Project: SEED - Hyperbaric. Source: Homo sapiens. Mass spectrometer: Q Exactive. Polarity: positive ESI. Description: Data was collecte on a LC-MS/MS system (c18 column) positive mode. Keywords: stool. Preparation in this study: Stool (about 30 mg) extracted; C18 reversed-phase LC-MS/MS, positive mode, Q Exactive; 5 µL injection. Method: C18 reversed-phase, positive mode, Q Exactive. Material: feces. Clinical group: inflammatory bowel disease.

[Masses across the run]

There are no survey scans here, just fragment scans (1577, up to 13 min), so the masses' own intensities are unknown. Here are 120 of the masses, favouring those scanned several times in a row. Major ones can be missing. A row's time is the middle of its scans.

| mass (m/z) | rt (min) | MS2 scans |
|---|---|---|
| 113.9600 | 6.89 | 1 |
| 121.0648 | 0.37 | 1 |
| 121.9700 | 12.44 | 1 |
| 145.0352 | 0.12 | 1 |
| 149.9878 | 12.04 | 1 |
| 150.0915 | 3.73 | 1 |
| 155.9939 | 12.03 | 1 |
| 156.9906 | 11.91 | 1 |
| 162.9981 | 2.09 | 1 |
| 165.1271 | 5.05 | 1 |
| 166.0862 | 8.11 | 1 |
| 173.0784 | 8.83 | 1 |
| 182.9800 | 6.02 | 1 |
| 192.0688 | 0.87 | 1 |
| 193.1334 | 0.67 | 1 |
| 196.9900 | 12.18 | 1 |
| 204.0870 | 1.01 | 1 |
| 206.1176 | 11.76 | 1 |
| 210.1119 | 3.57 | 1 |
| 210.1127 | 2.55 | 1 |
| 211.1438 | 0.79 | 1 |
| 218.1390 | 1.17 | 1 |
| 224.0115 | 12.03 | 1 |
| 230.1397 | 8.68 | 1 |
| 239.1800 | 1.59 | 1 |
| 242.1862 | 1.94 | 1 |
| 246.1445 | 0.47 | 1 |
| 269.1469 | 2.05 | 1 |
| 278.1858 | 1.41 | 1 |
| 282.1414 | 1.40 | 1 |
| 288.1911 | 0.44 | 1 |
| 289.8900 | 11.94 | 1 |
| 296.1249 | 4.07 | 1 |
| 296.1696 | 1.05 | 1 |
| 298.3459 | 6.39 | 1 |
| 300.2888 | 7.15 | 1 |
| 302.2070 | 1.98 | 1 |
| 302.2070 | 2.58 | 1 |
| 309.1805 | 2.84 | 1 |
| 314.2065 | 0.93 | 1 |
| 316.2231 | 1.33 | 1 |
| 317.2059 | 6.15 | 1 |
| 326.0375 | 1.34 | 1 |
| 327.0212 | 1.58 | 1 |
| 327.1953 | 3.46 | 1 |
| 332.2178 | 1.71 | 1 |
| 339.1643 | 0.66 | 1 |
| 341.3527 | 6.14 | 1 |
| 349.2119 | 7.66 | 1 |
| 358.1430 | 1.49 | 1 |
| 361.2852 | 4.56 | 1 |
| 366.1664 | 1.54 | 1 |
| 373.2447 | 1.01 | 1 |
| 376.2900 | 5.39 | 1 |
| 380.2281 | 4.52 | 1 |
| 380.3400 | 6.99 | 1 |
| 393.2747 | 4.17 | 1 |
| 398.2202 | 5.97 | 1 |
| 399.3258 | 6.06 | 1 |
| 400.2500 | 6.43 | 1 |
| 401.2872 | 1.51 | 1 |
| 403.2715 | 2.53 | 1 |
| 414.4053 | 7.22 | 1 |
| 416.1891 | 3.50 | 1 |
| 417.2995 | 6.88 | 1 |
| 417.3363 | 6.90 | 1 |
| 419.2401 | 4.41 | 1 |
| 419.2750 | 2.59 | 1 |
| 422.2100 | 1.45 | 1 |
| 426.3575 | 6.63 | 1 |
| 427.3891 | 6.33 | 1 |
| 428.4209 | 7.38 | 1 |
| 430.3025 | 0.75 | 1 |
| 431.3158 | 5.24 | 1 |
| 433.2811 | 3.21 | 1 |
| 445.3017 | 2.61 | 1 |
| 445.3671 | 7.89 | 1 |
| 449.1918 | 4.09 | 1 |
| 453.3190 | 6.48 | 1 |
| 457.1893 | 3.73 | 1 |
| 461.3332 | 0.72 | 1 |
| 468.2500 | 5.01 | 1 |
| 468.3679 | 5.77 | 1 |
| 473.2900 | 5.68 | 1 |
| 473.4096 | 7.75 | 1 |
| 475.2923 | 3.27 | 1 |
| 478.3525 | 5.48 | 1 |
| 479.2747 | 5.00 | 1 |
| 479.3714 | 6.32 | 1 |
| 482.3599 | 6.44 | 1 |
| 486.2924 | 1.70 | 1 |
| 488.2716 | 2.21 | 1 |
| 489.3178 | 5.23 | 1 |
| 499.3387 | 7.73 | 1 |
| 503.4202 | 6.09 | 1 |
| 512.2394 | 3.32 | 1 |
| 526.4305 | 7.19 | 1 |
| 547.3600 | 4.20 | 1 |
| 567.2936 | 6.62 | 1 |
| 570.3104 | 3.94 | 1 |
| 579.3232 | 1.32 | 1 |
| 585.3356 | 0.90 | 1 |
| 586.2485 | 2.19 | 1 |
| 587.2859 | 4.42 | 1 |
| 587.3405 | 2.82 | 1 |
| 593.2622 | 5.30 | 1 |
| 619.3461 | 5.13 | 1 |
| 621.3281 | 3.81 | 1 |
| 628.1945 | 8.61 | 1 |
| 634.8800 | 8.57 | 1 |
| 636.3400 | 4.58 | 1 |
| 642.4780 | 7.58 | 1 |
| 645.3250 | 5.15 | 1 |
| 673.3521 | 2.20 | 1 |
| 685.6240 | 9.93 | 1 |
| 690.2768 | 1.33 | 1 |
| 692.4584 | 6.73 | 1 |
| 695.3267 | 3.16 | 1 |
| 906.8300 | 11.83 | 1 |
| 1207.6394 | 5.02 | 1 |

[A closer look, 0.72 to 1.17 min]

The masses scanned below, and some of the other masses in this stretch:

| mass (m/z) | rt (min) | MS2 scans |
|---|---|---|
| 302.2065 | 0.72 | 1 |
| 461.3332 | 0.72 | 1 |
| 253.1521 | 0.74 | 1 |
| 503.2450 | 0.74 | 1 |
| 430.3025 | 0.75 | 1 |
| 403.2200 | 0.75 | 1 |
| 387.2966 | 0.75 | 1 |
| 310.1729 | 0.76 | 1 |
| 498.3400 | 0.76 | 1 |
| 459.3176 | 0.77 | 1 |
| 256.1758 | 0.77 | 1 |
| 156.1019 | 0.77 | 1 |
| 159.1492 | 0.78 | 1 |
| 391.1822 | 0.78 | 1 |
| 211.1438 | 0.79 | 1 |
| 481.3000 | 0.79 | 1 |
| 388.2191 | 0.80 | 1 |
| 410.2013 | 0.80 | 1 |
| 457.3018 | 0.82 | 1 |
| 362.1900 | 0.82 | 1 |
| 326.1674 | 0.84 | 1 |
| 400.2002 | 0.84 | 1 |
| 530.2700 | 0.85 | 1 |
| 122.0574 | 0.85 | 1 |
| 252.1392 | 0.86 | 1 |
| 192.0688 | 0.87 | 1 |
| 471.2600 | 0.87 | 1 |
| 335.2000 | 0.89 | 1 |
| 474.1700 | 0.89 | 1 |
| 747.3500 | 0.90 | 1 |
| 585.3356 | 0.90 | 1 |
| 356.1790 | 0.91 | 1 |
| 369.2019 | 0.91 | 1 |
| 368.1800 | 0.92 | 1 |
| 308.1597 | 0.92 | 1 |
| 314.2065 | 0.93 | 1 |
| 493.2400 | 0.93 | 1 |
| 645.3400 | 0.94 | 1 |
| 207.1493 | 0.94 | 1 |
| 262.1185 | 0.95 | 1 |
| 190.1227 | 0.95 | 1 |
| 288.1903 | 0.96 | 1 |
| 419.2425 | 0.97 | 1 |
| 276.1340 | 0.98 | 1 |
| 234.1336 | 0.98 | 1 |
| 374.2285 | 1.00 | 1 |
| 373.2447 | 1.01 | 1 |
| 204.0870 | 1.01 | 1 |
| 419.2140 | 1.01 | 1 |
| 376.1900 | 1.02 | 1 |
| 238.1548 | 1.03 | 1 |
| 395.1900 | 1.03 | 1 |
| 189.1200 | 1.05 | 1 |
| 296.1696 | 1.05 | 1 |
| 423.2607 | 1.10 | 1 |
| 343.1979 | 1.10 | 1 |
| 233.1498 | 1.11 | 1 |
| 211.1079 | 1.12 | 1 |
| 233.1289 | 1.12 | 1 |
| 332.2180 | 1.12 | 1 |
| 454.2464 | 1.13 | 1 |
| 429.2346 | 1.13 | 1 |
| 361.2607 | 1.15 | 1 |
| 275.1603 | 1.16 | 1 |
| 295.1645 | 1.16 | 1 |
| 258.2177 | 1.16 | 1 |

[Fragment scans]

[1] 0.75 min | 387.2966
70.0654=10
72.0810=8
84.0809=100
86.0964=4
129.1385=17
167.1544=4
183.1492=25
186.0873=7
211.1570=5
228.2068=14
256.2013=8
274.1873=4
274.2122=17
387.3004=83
Fragments with one fitting formula: 129.1385 C7H17N2+, 84.0809 C5H10N+, 72.0810 C4H10N+, 70.0654 C4H8N+. Often a marker: 84.0809 (lysine or pipecolate immonium); isomers are possible. Ranked ion formulas (unconfirmed): C19H39N4O4+ 0.46.

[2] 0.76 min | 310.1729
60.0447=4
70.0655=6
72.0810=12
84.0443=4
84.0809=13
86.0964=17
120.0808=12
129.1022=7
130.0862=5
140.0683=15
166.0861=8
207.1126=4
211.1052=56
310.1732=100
Ion C13H25N3NaO4+, likely [M+Na]+ of C13H25N3O4; structure open.
Peak formulas, by exact mass:
- 60.0447 C2H6NO+
- 70.0655 C4H8N+
- 72.0810 C4H10N+
- 84.0443 C4H6NO+
- 84.0809 C5H10N+
- 86.0964 C5H12N+
- 120.0808 C8H10N+
- 129.1022 C6H13N2O+
- 130.0862 C6H12NO2+
- 140.0683 C5H11NNaO2+
- 166.0861 C9H12NO2+
- 207.1126 C11H15N2O2+
- 211.1052 C8H16N2NaO3+ (C5H9NO lost)
- 310.1732 C13H25N3NaO4+ (precursor)

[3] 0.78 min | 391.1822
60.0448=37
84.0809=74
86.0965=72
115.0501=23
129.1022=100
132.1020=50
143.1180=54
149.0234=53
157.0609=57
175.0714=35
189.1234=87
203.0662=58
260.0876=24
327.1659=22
Ion formula probably C15H27N4O8+.
Peak formulas, by exact mass:
- 60.0448 C2H6NO+
- 84.0809 C5H10N+
- 86.0965 C5H12N+
- 115.0501 C4H7N2O2+
- 129.1022 C6H13N2O+
- 132.1020 C6H14NO2+
- 143.1180 C7H15N2O+
- 149.0234 C8H5O3+
- 157.0609 C6H9N2O3+
- 175.0714 C6H11N2O4+
- 189.1234 C8H17N2O3+
- 203.0662 C7H11N2O5+
- 260.0876 C9H14N3O6+
- 327.1659 C14H23N4O5+ (CH2O2 + H2O lost)
Structure candidates for C15H26N4O8 [M+H]+, most likely first:
- 5% CCC(C)C(NC(=O)CNC(=O)C(CC(=O)O)NC(=O)C(N)CO)C(=O)O (in silico)
- 3% CC(C)CC(NC(=O)CNC(=O)C(CC(=O)O)NC(=O)C(N)CO)C(=O)O (in silico)
- 3% CCC(C)C(N)C(=O)NCC(=O)NC(CC(=O)O)C(=O)NC(CO)C(=O)O (in silico)
- 89% something else

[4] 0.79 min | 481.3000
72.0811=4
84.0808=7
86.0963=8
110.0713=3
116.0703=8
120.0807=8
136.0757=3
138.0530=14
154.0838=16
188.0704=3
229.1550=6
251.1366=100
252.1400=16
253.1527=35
Fragments with one fitting formula: 120.0807 C8H10N+, 116.0703 C5H10NO2+, 86.0963 C5H12N+, 84.0808 C5H10N+.

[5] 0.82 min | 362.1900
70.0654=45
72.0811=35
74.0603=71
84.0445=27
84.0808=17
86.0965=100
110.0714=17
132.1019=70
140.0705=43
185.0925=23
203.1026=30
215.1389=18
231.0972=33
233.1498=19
Ion C15H28N3O7+, likely [M+H]+ of C15H27N3O7; structure open.
Peak formulas, by exact mass:
- 70.0654 C4H8N+
- 72.0811 C4H10N+
- 74.0603 C3H8NO+
- 84.0445 C4H6NO+
- 84.0808 C5H10N+
- 86.0965 C5H12N+
- 110.0714 C5H8N3+
- 132.1019 C6H14NO2+
- 140.0705 C7H10NO2+
- 185.0925 C8H13N2O3+
- 203.1026 C8H15N2O4+
- 215.1389 C10H19N2O3+
- 231.0972 C9H15N2O5+
- 233.1498 C10H21N2O4+
Structure candidates for C15H27N3O7 [M+H]+, most likely first:
- 25% Thr-Glu-Leu, CC(C)CC(NC(=O)C(CCC(=O)O)NC(=O)C(N)C(C)O)C(=O)O
- 9% Thr-Glu-Ile, CCC(C)C(NC(=O)C(CCC(=O)O)NC(=O)C(N)C(C)O)C(=O)O
- 66% something else

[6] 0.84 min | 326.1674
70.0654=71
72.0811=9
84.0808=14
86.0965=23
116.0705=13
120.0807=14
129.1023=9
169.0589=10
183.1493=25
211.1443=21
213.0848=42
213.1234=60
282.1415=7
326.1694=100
Ion C13H25N3NaO5+, likely [M+Na]+ of C13H25N3O5; structure open.
Peak formulas, by exact mass:
- 70.0654 C4H8N+
- 72.0811 C4H10N+
- 84.0808 C5H10N+
- 86.0965 C5H12N+
- 116.0705 C5H10NO2+
- 120.0807 C8H10N+
- 129.1023 C6H13N2O+
- 169.0589 C5H10N2NaO3+
- 183.1493 C10H19N2O+
- 211.1443 C11H19N2O2+
- 213.0848 C7H14N2NaO4+
- 213.1234 C10H17N2O3+
- 282.1415 C11H21N3NaO4+ (C2H4O lost)
- 326.1694 C13H25N3NaO5+ (precursor)

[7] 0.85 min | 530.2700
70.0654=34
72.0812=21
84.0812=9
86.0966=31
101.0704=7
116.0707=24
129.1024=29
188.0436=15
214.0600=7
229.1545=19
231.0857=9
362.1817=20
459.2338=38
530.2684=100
Ion C23H37N7NaO6+, likely [M+Na]+ of C23H37N7O6; structure open. This ion alone may not settle the call.
Peak formulas, by exact mass:
- 70.0654 C4H8N+
- 72.0812 C4H10N+
- 84.0812 C5H10N+
- 86.0966 C5H12N+
- 101.0704 C4H9N2O+
- 116.0707 C5H10NO2+
- 129.1024 C6H13N2O+
- 188.0436 C7H7N3NaO2+
- 229.1545 C11H21N2O3+
- 362.1817 C17H24N5O4+
- 530.2684 C23H37N7NaO6+ (precursor)

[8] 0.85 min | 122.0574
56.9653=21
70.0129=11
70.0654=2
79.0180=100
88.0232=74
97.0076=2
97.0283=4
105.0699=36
No annotation.

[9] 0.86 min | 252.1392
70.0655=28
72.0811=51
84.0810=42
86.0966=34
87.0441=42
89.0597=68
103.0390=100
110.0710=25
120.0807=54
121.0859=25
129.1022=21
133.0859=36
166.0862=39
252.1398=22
Fragments with one fitting formula: 133.0859 C6H13O3+, 129.1022 C6H13N2O+, 120.0807 C8H10N+, 103.0390 C4H7O3+, 89.0597 C4H9O2+, 87.0441 C4H7O2+, 86.0966 C5H12N+, 84.0810 C5H10N+, 72.0811 C4H10N+, 70.0655 C4H8N+. Often a marker: 133.0859 (polyethylene glycol unit), 120.0807 (phenylalanine immonium), 89.0597 (polyethylene glycol unit); isomers are possible.

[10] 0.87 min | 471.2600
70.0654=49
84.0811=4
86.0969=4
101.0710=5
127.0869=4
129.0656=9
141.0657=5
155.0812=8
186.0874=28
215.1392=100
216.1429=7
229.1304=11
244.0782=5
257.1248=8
Fragments with one fitting formula: 141.0657 C6H9N2O2+, 129.0656 C5H9N2O2+, 101.0710 C4H9N2O+, 70.0654 C4H8N+. Often a marker: 70.0654 (proline immonium); isomers are possible. Ranked ion formulas (unconfirmed): C25H35N4O5+ 0.12.

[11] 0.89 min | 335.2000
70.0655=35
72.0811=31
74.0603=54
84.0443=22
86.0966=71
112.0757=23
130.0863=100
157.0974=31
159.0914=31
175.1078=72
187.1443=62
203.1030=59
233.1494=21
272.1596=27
Fragments with one fitting formula: 159.0914 C10H11N2+, 157.0974 C7H13N2O2+, 130.0863 C6H12NO2+, 112.0757 C6H10NO+, 86.0966 C5H12N+, 84.0443 C4H6NO+, 74.0603 C3H8NO+, 72.0811 C4H10N+, 70.0655 C4H8N+. Often a marker: 159.0914 (tryptophan immonium), 86.0966 (leucine or isoleucine immonium), 84.0443 (glutamate or glutamine fragment); isomers are possible. Ranked ion formulas (unconfirmed): C15H31N2O4S+ 0.36.

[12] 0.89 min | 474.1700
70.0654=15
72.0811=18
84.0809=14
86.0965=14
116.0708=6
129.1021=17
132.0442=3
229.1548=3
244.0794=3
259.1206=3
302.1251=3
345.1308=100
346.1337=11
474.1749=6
[M+H]+ of C20H23N7O7; best candidate, uncertain: Folinic acid, Nc1nc(=O)c2c([nH]1)NCC(CNc1ccc(C(=O)NC(CCC(=O)O)C(=O)O)cc1)N2C=O.
Peak formulas, by exact mass:
- 70.0654 C4H8N+
- 72.0811 C4H10N+
- 84.0809 C5H10N+
- 86.0965 C5H12N+
- 116.0708 C5H10NO2+
- 129.1021 C6H13N2O+
- 345.1308 C15H17N6O4+
- 474.1749 C20H24N7O7+ (precursor)
Structure candidates for C20H23N7O7 [M+H]+, most likely first:
- 51% Folinic acid, Nc1nc(=O)c2c([nH]1)NCC(CNc1ccc(C(=O)NC(CCC(=O)O)C(=O)O)cc1)N2C=O
- 12% 10-Formyltetrahydrofolate, Nc1nc2c(c(=O)[nH]1)NC(CN(C=O)c1ccc(C(=O)NC(CCC(=O)O)C(=O)O)cc1)CN2
- 7% Nc1nc(O)c2c(n1)NC(CNc1ccc(C(=O)NC(CCC(=O)O)C(=O)O)cc1)CN2C=O
- 5% CN1C(=O)c2nc(N)nc(=O)n2CC1CNc1ccc(C(=O)NC(CCC(=O)O)C(=O)O)cc1
- 5% Nc1nc2c(c(=O)[nH]1)NC(CNc1ccc(C(=O)NC(CCC(=O)O)C(=O)O)cc1)CN2C=O
- 20% something else

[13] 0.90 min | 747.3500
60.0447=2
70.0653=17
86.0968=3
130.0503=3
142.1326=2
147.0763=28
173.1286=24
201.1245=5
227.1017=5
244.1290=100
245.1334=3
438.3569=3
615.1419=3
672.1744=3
Fragments with one fitting formula: 173.1286 C8H17N2O2+, 147.0763 C5H11N2O3+, 70.0653 C4H8N+. Often a marker: 70.0653 (proline immonium); isomers are possible. Ranked ion formulas (unconfirmed): C29H55N4O18+ 0.10.

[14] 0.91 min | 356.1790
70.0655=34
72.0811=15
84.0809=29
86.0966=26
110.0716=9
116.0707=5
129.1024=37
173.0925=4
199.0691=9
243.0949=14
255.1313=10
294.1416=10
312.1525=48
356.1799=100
Ion C14H27N3NaO6+, likely [M+Na]+ of C14H27N3O6; structure open.
Peak formulas, by exact mass:
- 70.0655 C4H8N+
- 72.0811 C4H10N+
- 84.0809 C5H10N+
- 86.0966 C5H12N+
- 110.0716 C5H8N3+
- 116.0707 C5H10NO2+
- 129.1024 C6H13N2O+
- 173.0925 C7H13N2O3+
- 199.0691 C6H12N2NaO4+
- 243.0949 C8H16N2NaO5+
- 255.1313 C10H20N2NaO4+
- 294.1416 C12H21N3NaO4+ (C2H6O2 lost)
- 312.1525 C12H23N3NaO5+ (C2H4O lost)
- 356.1799 C14H27N3NaO6+ (precursor)

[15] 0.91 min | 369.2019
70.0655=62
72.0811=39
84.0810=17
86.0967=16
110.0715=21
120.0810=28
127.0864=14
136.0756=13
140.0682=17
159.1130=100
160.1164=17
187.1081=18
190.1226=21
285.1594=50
Ranked ion formulas (unconfirmed): C18H29N2O6+ 0.87. Top candidate: [M+H]+ of C18H28N2O6. If C18H29N2O6+: fragments: 285.1594 C17H21N2O2+, 190.1226 C12H16NO+, 187.1081 C8H15N2O3+, 159.1130 C7H15N2O2+, 136.0756 C8H10NO+, 127.0864 C6H11N2O+, 120.0810 C8H10N+, 86.0967 C5H12N+, 84.0810 C5H10N+, 72.0811 C4H10N+, 70.0655 C4H8N+.

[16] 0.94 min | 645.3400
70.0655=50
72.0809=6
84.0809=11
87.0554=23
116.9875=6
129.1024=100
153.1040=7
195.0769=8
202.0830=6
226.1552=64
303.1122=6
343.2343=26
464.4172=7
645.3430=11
Fragments with one fitting formula: 129.1024 C6H13N2O+, 87.0554 C3H7N2O+, 84.0809 C5H10N+, 72.0809 C4H10N+, 70.0655 C4H8N+. Often a marker: 70.0655 (proline immonium); isomers are possible.

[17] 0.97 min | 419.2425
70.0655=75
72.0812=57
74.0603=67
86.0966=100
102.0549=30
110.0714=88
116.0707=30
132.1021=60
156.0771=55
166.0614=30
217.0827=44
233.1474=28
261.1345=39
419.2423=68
Fragments with one fitting formula: 132.1021 C6H14NO2+, 116.0707 C5H10NO2+, 110.0714 C5H8N3+, 102.0549 C4H8NO2+, 86.0966 C5H12N+, 74.0603 C3H8NO+, 72.0812 C4H10N+, 70.0655 C4H8N+. Often a marker: 110.0714 (histidine immonium), 86.0966 (leucine or isoleucine immonium), 70.0655 (proline immonium); isomers are possible.

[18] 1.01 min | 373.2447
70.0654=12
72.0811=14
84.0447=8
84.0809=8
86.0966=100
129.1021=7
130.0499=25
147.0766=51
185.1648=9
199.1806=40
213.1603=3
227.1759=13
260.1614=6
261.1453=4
[M+H]+ of C17H32N4O5; a weak lead is Ile-Ile-Gln, CCC(C)C(N)C(=O)NC(C(=O)NC(CCC(N)=O)C(=O)O)C(C)CC or something close to it.
Peak formulas, by exact mass:
- 70.0654 C4H8N+
- 72.0811 C4H10N+
- 84.0447 C4H6NO+
- 84.0809 C5H10N+
- 86.0966 C5H12N+
- 129.1021 C6H13N2O+
- 130.0499 C5H8NO3+
- 147.0766 C5H11N2O3+
- 185.1648 C10H21N2O+
- 199.1806 C11H23N2O+
- 227.1759 C12H23N2O2+
- 260.1614 C11H22N3O4+
- 261.1453 C11H21N2O5+
Structure candidates for C17H32N4O5 [M+H]+, most likely first:
- 12% Ile-Ile-Gln, CCC(C)C(N)C(=O)NC(C(=O)NC(CCC(N)=O)C(=O)O)C(C)CC
- 4% Ile-Leu-Gln, CCC(C)C(N)C(=O)NC(CC(C)C)C(=O)NC(CCC(N)=O)C(=O)O
- 3% Leu-Leu-Gln, CC(C)CC(N)C(=O)NC(CC(C)C)C(=O)NC(CCC(N)=O)C(=O)O
- 81% something else

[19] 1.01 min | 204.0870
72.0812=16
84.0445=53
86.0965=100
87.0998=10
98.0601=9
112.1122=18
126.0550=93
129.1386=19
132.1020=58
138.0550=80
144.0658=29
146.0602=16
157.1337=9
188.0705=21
[M+H-H2O]+ of C8H15NO6; a weak lead is N-acetylglucosamine, CC(=O)NC1C(O)OC(CO)C(O)C1O or something close to it.
Peak formulas, by exact mass:
- 72.0812 C4H10N+
- 84.0445 C4H6NO+
- 86.0965 C5H12N+
- 98.0601 C5H8NO+
- 126.0550 C6H8NO2+ (C2H6O3 lost)
- 132.1020 C6H14NO2+ (C2O3 lost)
- 138.0550 C7H8NO2+
- 144.0658 C6H10NO3+ (C2H4O2 lost)
Structure candidates for C8H15NO6 [M+H-H2O]+, most likely first:
- 14% N-acetylglucosamine, CC(=O)NC1C(O)OC(CO)C(O)C1O
- 6% N-Acetyl-D-Mannosamine, CC(=O)NC(C=O)C(O)C(O)C(O)CO
- 4% CC(=O)NC1C(O)C(O)OC(CO)C1O
- 76% something else

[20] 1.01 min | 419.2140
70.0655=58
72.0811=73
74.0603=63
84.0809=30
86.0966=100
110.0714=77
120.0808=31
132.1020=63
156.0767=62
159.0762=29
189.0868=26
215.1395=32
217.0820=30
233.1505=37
Ion C17H31N4O8+, likely [M+H]+ of C17H30N4O8; structure open.
Peak formulas, by exact mass:
- 70.0655 C4H8N+
- 72.0811 C4H10N+
- 74.0603 C3H8NO+
- 84.0809 C5H10N+
- 86.0966 C5H12N+
- 110.0714 C5H8N3+
- 120.0808 C8H10N+
- 132.1020 C6H14NO2+
- 156.0767 C6H10N3O2+
- 159.0762 C6H11N2O3+
- 189.0868 C7H13N2O4+
- 215.1395 C10H19N2O3+
- 217.0820 C8H13N2O5+
- 233.1505 C10H21N2O4+

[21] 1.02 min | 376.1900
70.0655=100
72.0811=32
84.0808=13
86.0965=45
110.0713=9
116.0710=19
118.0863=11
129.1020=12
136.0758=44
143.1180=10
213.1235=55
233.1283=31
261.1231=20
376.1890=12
Fragments with one fitting formula: 143.1180 C7H15N2O+, 136.0758 C8H10NO+, 118.0863 C5H12NO2+, 116.0710 C5H10NO2+, 110.0713 C5H8N3+, 86.0965 C5H12N+, 84.0808 C5H10N+, 72.0811 C4H10N+, 70.0655 C4H8N+. Often a marker: 136.0758 (tyrosine immonium), 86.0965 (leucine or isoleucine immonium), 70.0655 (proline immonium); isomers are possible. Ranked ion formulas (unconfirmed): C16H30N3O5S+ 0.46.

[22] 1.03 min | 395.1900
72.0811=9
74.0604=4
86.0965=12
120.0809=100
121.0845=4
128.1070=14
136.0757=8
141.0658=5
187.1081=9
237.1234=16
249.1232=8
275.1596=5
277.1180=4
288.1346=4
Fragments with one fitting formula: 141.0658 C6H9N2O2+, 136.0757 C8H10NO+, 128.1070 C7H14NO+, 120.0809 C8H10N+, 86.0965 C5H12N+, 72.0811 C4H10N+. Often a marker: 120.0809 (phenylalanine immonium); isomers are possible.

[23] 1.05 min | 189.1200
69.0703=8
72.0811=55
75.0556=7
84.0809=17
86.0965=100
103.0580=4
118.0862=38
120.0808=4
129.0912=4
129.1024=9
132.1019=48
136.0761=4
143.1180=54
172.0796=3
Not annotated.

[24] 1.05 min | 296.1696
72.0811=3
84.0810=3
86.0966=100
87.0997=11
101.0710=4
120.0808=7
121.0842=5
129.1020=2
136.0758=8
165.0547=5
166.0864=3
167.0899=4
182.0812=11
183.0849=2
Fragments with one fitting formula: 136.0758 C8H10NO+, 120.0808 C8H10N+, 86.0966 C5H12N+. Often a marker: 86.0966 (leucine or isoleucine immonium); isomers are possible. Ranked ion formulas (unconfirmed): C12H26NO7+ 0.36.

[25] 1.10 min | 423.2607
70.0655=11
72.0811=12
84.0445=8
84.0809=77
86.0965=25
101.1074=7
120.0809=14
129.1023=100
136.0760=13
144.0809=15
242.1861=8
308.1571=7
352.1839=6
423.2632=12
[M+H]+ of C21H34N4O5; a weak lead is Lys-Leu-Tyr, CC(C)CC(NC(=O)C(N)CCCCN)C(=O)NC(Cc1ccc(O)cc1)C(=O)O or something close to it.
Peak formulas, by exact mass:
- 70.0655 C4H8N+
- 72.0811 C4H10N+
- 84.0445 C4H6NO+
- 84.0809 C5H10N+
- 86.0965 C5H12N+
- 101.1074 C5H13N2+
- 120.0809 C8H10N+
- 129.1023 C6H13N2O+
- 136.0760 C8H10NO+
- 144.0809 C10H10N+
- 242.1861 C12H24N3O2+
- 423.2632 C21H35N4O5+ (precursor)
Structure candidates for C21H34N4O5 [M+H]+, most likely first:
- 24% Lys-Leu-Tyr, CC(C)CC(NC(=O)C(N)CCCCN)C(=O)NC(Cc1ccc(O)cc1)C(=O)O
- 13% Lys-Ile-Tyr, CCC(C)C(NC(=O)C(N)CCCCN)C(=O)NC(Cc1ccc(O)cc1)C(=O)O
- 11% Leu-Lys-Tyr, CC(C)CC(N)C(=O)NC(CCCCN)C(=O)NC(Cc1ccc(O)cc1)C(=O)O
- 52% something else

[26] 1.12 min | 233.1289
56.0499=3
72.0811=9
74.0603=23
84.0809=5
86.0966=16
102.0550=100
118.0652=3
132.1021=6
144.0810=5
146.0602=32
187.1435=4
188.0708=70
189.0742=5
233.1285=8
Likely 2-(dimethylamino)-3-(1H-indol-3-yl)propanoic acid, CN(C)C(Cc1c[nH]c2ccccc12)C(=O)O (C13H16N2O2, [M+H]+). Class: Indoles and derivatives.
Peak formulas, by exact mass:
- 72.0811 C4H10N+
- 74.0603 C3H8NO+
- 84.0809 C5H10N+
- 86.0966 C5H12N+
- 102.0550 C4H8NO2+
- 144.0810 C10H10N+ (C3H7NO2 lost)
- 146.0602 C9H8NO+ (C4H9NO lost)
- 188.0708 C11H10NO2+ (C2H7N lost)
- 233.1285 C13H17N2O2+ (precursor)
Structure candidates for C13H16N2O2 [M+H]+, most likely first:
- 76% 2-(dimethylamino)-3-(1H-indol-3-yl)propanoic acid, CN(C)C(Cc1c[nH]c2ccccc12)C(=O)O
- 24% something else

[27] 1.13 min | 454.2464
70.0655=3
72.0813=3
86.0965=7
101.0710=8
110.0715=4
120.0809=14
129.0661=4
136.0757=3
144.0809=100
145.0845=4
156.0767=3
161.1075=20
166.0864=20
Fragments with one fitting formula: 161.1075 C10H13N2+, 144.0809 C10H10N+, 120.0809 C8H10N+, 101.0710 C4H9N2O+, 86.0965 C5H12N+.

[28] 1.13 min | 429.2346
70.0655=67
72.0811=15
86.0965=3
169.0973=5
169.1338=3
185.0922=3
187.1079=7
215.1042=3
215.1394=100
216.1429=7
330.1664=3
Ion C19H33N4O7+, likely [M+H]+ of C19H32N4O7; structure open.
Peak formulas, by exact mass:
- 70.0655 C4H8N+
- 72.0811 C4H10N+
- 169.0973 C8H13N2O2+
- 187.1079 C8H15N2O3+
- 215.1394 C10H19N2O3+
Structure candidates for C19H32N4O7 [M+H]+, most likely first:
- 22% CC(C)C(N)C(=O)NC(CC(=O)O)C(=O)N1CCCC1C(=O)NC(C(=O)O)C(C)C (in silico)
- 78% something else

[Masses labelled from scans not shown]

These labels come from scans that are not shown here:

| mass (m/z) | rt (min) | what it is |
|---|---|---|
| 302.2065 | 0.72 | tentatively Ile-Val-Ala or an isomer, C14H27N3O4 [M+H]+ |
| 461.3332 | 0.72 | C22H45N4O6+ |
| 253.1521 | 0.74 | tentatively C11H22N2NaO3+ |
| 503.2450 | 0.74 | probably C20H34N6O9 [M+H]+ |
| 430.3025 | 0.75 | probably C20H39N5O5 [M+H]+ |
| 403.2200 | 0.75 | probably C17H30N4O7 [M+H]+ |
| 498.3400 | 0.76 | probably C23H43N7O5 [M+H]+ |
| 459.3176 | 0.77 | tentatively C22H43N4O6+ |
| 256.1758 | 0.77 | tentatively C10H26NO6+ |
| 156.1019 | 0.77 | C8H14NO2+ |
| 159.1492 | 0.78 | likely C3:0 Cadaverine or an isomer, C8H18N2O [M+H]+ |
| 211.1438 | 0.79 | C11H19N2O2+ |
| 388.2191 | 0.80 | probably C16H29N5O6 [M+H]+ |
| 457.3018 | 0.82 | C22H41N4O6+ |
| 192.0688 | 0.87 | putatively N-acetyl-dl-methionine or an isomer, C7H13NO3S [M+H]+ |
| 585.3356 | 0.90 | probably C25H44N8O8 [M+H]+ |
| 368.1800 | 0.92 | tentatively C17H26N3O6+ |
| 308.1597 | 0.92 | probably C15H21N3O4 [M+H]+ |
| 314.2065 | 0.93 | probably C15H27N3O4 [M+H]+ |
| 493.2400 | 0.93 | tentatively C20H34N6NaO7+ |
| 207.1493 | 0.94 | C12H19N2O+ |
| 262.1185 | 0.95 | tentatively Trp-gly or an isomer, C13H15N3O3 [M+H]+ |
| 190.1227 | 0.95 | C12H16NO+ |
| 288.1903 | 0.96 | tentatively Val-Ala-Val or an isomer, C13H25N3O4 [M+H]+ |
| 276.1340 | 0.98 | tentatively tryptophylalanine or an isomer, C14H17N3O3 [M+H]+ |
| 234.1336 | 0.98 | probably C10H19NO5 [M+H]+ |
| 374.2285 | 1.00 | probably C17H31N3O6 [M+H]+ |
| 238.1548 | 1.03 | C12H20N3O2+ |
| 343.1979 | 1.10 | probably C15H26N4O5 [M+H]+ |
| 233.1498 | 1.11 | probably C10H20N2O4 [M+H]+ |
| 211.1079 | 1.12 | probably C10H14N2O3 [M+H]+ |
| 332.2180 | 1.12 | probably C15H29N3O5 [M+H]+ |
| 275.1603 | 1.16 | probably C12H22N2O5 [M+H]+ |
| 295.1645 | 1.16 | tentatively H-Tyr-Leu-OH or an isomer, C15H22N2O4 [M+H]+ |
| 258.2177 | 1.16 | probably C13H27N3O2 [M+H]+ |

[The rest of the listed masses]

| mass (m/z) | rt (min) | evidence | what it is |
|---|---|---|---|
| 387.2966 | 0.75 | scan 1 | no label |
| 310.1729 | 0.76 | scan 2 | probably C13H25N3O4 [M+Na]+ |
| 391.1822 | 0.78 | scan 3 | tentatively C15H27N4O8+ |
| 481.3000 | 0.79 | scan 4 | no label |
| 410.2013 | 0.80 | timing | probably [M+Na]+ of the molecule that gives 388.2191 (C16H29N5O6) |
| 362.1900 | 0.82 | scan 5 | probably C15H27N3O7 [M+H]+ |
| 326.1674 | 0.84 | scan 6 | probably C13H25N3O5 [M+Na]+ |
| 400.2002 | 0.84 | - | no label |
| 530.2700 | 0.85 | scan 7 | probably C23H37N7O6 [M+Na]+ |
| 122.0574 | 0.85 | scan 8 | no label |
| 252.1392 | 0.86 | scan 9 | no label |
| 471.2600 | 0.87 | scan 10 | no label |
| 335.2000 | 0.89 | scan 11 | no label |
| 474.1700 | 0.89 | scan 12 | tentatively Folinic acid, C20H23N7O7 [M+H]+ |
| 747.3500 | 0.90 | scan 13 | no label |
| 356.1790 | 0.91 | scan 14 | probably C14H27N3O6 [M+Na]+ |
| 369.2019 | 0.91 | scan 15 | no label |
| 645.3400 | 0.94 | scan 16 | no label |
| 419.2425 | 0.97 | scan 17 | no label |
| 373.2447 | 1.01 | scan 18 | tentatively Ile-Ile-Gln or an isomer, C17H32N4O5 [M+H]+ |
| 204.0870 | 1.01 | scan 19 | tentatively N-acetylglucosamine or an isomer, C8H15NO6 [M+H-H2O]+ |
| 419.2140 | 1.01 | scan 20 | probably C17H30N4O8 [M+H]+ |
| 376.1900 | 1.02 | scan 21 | no label |
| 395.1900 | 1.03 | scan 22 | no label |
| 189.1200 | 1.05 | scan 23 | no label |
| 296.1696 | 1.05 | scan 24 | no label |
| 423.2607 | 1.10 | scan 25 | tentatively Lys-Leu-Tyr or an isomer, C21H34N4O5 [M+H]+ |
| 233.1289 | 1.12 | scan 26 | likely 2-(dimethylamino)-3-(1H-indol-3-yl)propanoic acid, C13H16N2O2 [M+H]+ |
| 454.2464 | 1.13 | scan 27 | no label |
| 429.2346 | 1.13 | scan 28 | probably C19H32N4O7 [M+H]+ |
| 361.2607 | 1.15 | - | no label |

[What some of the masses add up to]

- At 0.80 min, 2 masses probably come from one molecule, C16H29N5O6: 388.2191 [M+H]+ and 410.2013 [M+Na]+.